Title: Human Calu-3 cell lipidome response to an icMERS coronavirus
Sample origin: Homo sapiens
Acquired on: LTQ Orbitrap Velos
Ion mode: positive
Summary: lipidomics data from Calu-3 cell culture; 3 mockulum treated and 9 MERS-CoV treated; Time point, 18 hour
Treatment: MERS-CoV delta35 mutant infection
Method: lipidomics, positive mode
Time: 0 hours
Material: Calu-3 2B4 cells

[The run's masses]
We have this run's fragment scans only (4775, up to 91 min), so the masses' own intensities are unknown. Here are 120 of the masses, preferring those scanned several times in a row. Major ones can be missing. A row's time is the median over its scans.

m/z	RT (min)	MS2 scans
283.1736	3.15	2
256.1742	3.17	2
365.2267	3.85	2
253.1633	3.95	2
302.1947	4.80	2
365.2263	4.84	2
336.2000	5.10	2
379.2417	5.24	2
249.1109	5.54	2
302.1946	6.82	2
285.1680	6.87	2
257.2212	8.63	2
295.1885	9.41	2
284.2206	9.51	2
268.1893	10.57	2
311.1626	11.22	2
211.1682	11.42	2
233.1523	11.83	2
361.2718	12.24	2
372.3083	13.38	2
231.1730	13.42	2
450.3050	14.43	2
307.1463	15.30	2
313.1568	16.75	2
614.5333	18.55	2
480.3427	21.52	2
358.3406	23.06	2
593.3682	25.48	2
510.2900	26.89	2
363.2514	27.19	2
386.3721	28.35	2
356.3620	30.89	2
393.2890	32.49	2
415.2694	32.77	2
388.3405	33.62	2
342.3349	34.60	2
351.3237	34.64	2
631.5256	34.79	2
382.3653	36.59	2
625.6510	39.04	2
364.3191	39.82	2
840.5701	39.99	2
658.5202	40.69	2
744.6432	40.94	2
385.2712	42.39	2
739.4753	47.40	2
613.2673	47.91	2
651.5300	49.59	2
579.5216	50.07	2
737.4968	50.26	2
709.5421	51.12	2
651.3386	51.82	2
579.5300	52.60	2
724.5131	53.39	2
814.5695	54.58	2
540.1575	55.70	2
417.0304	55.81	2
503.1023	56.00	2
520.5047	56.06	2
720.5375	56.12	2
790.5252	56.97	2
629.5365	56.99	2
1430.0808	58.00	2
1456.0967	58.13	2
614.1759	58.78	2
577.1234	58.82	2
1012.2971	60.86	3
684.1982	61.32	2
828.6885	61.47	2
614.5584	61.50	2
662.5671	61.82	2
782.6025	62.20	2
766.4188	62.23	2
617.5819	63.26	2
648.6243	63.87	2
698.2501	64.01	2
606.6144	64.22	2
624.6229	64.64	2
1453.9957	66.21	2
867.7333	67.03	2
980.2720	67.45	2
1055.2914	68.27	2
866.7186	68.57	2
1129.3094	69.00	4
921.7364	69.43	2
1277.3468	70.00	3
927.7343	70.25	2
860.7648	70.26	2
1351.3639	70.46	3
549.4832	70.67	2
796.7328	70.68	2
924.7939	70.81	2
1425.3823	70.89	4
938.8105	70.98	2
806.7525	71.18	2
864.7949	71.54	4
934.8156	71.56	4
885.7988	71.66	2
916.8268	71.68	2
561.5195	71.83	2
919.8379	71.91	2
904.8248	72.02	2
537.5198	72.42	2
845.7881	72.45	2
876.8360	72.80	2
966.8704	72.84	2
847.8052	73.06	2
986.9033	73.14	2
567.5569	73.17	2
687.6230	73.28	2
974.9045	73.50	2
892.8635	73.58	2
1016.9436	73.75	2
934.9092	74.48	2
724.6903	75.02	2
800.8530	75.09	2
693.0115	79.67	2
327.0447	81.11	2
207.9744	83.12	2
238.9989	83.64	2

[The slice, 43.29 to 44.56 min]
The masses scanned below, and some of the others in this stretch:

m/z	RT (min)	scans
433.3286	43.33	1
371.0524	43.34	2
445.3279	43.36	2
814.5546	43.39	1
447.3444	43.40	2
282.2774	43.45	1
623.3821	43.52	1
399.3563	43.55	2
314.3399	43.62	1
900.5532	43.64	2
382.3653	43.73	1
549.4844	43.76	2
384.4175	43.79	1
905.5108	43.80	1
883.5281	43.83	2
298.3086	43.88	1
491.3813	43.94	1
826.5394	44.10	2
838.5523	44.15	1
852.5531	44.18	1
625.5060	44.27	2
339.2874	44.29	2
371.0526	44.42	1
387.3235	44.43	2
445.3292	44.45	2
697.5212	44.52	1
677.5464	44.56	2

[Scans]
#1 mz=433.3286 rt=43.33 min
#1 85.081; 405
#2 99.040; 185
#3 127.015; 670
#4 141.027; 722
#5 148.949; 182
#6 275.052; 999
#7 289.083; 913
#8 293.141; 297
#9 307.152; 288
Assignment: Best ion formula, uncertain: C27H45O4+. A better scan would help confirm this. Some main peaks are unassigned, so the spectrum may be mixed.

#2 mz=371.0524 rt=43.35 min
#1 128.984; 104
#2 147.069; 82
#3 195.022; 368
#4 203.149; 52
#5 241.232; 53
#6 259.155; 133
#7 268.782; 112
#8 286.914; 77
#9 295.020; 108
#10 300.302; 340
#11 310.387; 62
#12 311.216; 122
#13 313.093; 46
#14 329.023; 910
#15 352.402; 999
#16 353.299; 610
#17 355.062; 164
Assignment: Reads as metal adduct ion. A better scan would help confirm this. Estimated probability 0.76.

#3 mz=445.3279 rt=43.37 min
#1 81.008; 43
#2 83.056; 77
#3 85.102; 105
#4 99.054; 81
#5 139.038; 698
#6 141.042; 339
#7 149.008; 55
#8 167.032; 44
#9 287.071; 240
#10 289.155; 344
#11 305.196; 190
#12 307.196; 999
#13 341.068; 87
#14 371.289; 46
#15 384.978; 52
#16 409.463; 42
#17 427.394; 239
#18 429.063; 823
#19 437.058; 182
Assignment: Best ion formula, uncertain: C28H45O4+. A better scan would help confirm this. Some main peaks are unassigned, so the spectrum may be mixed.

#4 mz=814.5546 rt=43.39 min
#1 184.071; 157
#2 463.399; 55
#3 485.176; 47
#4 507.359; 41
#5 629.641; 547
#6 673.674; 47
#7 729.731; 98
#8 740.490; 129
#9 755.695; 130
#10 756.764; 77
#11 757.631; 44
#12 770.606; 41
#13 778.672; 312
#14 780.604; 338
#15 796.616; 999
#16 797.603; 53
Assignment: Best ion formula, uncertain: C44H81NO10P+. Some main peaks are unassigned, so the spectrum may be mixed.

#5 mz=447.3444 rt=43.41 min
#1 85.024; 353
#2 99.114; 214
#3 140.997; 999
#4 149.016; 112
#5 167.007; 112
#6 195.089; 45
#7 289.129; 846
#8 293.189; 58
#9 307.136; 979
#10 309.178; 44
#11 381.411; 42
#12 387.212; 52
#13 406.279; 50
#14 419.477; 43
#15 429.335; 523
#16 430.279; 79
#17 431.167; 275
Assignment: Best ion formula, uncertain: C28H47O4+. Some main peaks are unassigned, so the spectrum may be mixed.

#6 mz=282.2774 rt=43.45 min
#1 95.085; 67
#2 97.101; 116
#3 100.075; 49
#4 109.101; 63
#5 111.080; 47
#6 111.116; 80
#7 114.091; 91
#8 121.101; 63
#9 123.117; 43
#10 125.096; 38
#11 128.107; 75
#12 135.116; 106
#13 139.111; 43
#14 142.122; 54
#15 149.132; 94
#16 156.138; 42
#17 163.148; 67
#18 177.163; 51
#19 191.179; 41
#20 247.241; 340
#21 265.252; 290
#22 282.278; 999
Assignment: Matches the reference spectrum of FA 18:1 amide: C18H35NO, ion [M+H]+.
Assigned peaks: 95.085 C7H11+; 97.101 C7H13+; 100.075 C5H10NO+; 109.101 C8H13+; 111.080 C7H11O+; 111.116 C8H15+; 114.091 C6H12NO+; 121.101 C9H13+; 123.117 C9H15+; 125.096 C8H13O+; 128.107 C7H14NO+; 135.116 C10H15+; 139.111 C9H15O+; 142.122 C8H16NO+; 149.132 C11H17+; 156.138 C9H18NO+; 247.241 C18H31+ loss of H2O + NH3; 265.252 C18H33O+ loss of NH3; 282.278 C18H36NO+ precursor

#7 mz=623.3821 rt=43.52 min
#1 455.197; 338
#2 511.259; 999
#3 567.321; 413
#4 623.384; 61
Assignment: Neutral losses: C4H8 to 567.321. Formula candidates: C38H56O5P+, score 0.31. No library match.

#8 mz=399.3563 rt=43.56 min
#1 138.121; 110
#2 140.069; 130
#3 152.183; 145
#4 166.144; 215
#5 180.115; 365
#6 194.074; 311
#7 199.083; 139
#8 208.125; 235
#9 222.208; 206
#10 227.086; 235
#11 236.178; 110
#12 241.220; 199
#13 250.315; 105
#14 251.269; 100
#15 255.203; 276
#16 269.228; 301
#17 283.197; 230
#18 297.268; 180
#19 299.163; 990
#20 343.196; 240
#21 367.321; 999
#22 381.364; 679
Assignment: No confident formula. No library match.

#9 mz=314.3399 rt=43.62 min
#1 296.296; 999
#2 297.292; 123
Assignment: Best ion formula, uncertain: C20H44NO+. A better scan would help confirm this.

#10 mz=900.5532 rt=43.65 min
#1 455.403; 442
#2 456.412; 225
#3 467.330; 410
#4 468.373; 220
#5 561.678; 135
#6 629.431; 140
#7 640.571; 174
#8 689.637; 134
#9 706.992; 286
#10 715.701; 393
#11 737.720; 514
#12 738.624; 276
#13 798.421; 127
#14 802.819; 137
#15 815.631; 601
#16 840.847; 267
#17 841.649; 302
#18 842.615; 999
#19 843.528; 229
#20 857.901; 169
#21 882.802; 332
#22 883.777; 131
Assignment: Best ion formula, uncertain: C47H83NO13P+. This ion alone may not settle the call.

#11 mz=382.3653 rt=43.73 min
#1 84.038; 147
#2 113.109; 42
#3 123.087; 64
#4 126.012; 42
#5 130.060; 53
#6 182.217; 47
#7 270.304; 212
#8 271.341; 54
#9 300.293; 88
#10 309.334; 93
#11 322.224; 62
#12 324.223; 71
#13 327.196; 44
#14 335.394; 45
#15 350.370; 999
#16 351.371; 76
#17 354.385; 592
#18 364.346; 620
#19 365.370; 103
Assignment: Best ion formula, uncertain: C24H48NO2+.

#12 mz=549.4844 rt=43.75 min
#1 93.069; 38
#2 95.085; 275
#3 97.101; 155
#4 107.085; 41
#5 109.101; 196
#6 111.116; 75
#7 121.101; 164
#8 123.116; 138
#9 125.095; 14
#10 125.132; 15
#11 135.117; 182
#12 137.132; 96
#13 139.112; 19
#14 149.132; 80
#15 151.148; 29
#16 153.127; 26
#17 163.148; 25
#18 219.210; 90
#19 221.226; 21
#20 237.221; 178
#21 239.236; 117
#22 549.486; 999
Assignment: Ion C35H65O4+, likely [M+H-H2O]+ of C35H66O5; structure open. Estimated probability 0.92. Class: Glycerolipids.
Assigned peaks: 93.069 C7H9+; 95.085 C7H11+; 97.101 C7H13+; 107.085 C8H11+; 109.101 C8H13+; 111.116 C8H15+; 121.101 C9H13+; 123.116 C9H15+; 125.095 C8H13O+; 125.132 C9H17+; 135.117 C10H15+; 137.132 C10H17+; 139.112 C9H15O+; 149.132 C11H17+; 151.148 C11H19+; 153.127 C10H17O+; 163.148 C12H19+; 219.210 C16H27+; 221.226 C16H29+; 237.221 C16H29O+; 239.236 C16H31O+; 549.486 C35H65O4+ precursor

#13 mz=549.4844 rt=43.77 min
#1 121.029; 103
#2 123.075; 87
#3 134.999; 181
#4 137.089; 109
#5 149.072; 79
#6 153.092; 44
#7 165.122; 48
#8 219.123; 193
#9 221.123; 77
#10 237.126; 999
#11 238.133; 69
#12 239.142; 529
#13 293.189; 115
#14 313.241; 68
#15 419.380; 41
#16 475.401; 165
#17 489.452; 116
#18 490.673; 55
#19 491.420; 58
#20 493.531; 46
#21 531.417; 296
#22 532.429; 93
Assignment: Ion formula C35H65O4+; adduct and structure open. A better scan would help confirm this.

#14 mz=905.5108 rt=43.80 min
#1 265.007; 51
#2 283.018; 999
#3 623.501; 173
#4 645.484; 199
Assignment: [M+Na]+ of PI 38:6, C47H79O13P. Estimated probability 0.98.
Assigned peaks: 265.007 C6H11NaO8P+; 283.018 C6H13NaO9P+

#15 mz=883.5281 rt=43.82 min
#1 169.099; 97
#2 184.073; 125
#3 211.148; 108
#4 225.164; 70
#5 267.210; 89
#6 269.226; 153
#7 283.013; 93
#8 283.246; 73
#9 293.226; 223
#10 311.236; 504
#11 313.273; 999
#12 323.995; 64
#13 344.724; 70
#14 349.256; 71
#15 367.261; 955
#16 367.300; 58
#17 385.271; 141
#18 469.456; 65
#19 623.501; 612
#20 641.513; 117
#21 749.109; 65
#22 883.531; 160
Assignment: Comes out with scan 14, and together they fit one molecule, C47H79O13P, as [M+Na]+ there and [M+H]+ here. [M+H]+ of PI 38:6, C47H79O13P. Estimated probability 0.94.
Assigned peaks: 169.099 C6H18O3P+; 211.148 C16H19+; 225.164 C17H21+; 267.210 C20H27+; 269.226 C20H29+; 293.226 C22H29+; 311.236 C22H31O+; 313.273 C19H37O3+; 349.256 C18H37O6+; 367.300 C26H39O+; 641.513 C41H69O5+; 883.531 C47H80O13P+ precursor

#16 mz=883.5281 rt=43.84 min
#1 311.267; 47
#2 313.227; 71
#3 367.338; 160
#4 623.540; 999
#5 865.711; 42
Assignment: Comes out with scan 14, and the two masses fit one molecule, C47H79O13P, as [M+Na]+ there and [M+H]+ here. Probably PI 38:6, C47H79O13P, as [M+H]+. A better scan would help confirm this. Estimated probability 0.90.
Assigned peaks: 623.540 C42H71O3+

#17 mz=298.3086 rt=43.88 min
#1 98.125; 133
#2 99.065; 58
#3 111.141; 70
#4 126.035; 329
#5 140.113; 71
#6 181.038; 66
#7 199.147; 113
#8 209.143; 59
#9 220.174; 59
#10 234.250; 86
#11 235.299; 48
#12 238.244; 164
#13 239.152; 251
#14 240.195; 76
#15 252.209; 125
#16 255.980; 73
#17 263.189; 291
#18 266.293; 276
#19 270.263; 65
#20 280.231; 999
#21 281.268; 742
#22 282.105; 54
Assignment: Best ion formula, uncertain: C19H40NO+. Some main peaks are unassigned, so the spectrum may be mixed.

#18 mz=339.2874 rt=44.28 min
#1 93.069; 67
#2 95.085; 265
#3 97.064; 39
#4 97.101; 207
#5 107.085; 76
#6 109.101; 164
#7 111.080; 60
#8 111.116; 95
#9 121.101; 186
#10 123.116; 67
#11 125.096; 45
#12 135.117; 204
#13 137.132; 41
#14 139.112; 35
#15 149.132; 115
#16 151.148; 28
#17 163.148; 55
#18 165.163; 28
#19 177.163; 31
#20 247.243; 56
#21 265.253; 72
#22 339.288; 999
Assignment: Ion formula C21H39O3+; adduct and structure open. Estimated probability 1.00.
Assigned peaks: 93.069 C7H9+; 95.085 C7H11+; 97.064 C6H9O+; 97.101 C7H13+; 107.085 C8H11+; 109.101 C8H13+; 111.080 C7H11O+; 111.116 C8H15+; 121.101 C9H13+; 123.116 C9H15+; 125.096 C8H13O+; 135.117 C10H15+; 137.132 C10H17+; 139.112 C9H15O+; 149.132 C11H17+; 151.148 C11H19+; 163.148 C12H19+; 165.163 C12H21+; 177.163 C13H21+; 247.243 C18H31+ loss of C3H8O3; 265.253 C18H33O+ loss of C3H6O2; 339.288 C21H39O3+ precursor

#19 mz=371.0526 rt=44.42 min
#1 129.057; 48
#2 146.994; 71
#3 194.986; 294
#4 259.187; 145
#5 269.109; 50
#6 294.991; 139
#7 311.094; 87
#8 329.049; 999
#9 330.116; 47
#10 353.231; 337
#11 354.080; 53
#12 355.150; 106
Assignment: Reads as metal adduct ion. A better scan would help confirm this. Estimated probability 0.73.

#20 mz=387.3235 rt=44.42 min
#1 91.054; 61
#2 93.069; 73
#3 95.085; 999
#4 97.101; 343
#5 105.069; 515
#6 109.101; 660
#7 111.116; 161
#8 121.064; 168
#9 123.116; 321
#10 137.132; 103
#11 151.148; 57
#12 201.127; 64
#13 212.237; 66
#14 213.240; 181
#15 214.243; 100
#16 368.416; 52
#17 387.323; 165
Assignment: Ion formula C26H43O2+; adduct and structure open. Estimated probability 0.93.
Assigned peaks: 91.054 C7H7+; 93.069 C7H9+; 95.085 C7H11+; 97.101 C7H13+; 105.069 C8H9+; 109.101 C8H13+; 111.116 C8H15+; 121.064 C8H9O+; 123.116 C9H15+; 137.132 C10H17+; 151.148 C11H19+; 201.127 C14H17O+; 387.323 C26H43O2+ precursor
Candidates for C26H42O2 [M+H]+, with the chance of each: 2-phenylethenyl octadecanoate, CCCCCCCCCCCCCCCCCC(=O)OC=Cc1ccccc1 19%; something else 81%

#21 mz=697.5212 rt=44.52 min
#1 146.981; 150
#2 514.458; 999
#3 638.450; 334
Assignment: [M+Na]+ of SM 32:1;O2, C37H75N2O6P. Estimated probability 0.97.
Assigned peaks: 146.981 C2H5NaO4P+; 514.458 C32H61NNaO2+; 638.450 C34H66NNaO6P+ loss of C3H9N

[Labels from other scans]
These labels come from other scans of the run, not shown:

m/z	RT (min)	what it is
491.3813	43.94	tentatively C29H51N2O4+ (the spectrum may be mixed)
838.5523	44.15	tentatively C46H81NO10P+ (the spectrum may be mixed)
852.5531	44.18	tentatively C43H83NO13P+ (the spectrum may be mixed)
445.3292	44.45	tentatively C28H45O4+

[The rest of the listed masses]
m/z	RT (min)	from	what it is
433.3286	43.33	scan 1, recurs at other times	tentatively C27H45O4+ (the spectrum may be mixed) (perhaps background, or a peak's tail)
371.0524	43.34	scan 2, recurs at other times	probably a metal adduct ion (perhaps background, or a peak's tail)
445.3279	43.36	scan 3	tentatively C28H45O4+ (the spectrum may be mixed)
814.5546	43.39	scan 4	tentatively C44H81NO10P+ (the spectrum may be mixed)
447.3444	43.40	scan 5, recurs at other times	tentatively C28H47O4+ (the spectrum may be mixed) (perhaps background, or a peak's tail)
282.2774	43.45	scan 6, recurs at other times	putatively FA 18:1 amide, C18H35NO [M+H]+, usually a lab contaminant (perhaps background, or a peak's tail)
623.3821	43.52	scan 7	unknown
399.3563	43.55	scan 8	unknown
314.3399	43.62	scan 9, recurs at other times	tentatively C20H44NO+ (perhaps background, or a peak's tail)
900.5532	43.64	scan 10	tentatively C47H83NO13P+
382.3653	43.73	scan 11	tentatively C24H48NO2+
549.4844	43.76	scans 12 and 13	probably C35H66O5 [M+H-H2O]+
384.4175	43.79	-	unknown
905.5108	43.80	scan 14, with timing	probably [M+Na]+ of the molecule that gives 883.5281 (PI 38:6)
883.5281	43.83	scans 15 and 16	PI 38:6, C47H79O13P [M+H]+
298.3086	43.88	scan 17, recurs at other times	tentatively C19H40NO+ (the spectrum may be mixed) (perhaps background, or a peak's tail)
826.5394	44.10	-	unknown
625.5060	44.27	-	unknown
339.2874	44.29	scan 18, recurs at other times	C21H39O3+ (perhaps background, or a peak's tail)
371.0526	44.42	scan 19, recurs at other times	probably a metal adduct ion (perhaps background, or a peak's tail)
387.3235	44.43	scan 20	C26H43O2+
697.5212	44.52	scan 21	SM 32:1;O2, C37H75N2O6P [M+Na]+
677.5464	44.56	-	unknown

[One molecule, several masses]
- At 43.83 min, 2 masses probably come from one molecule, PI 38:6 (C47H79O13P): 883.5281 [M+H]+ and 905.5108 [M+Na]+.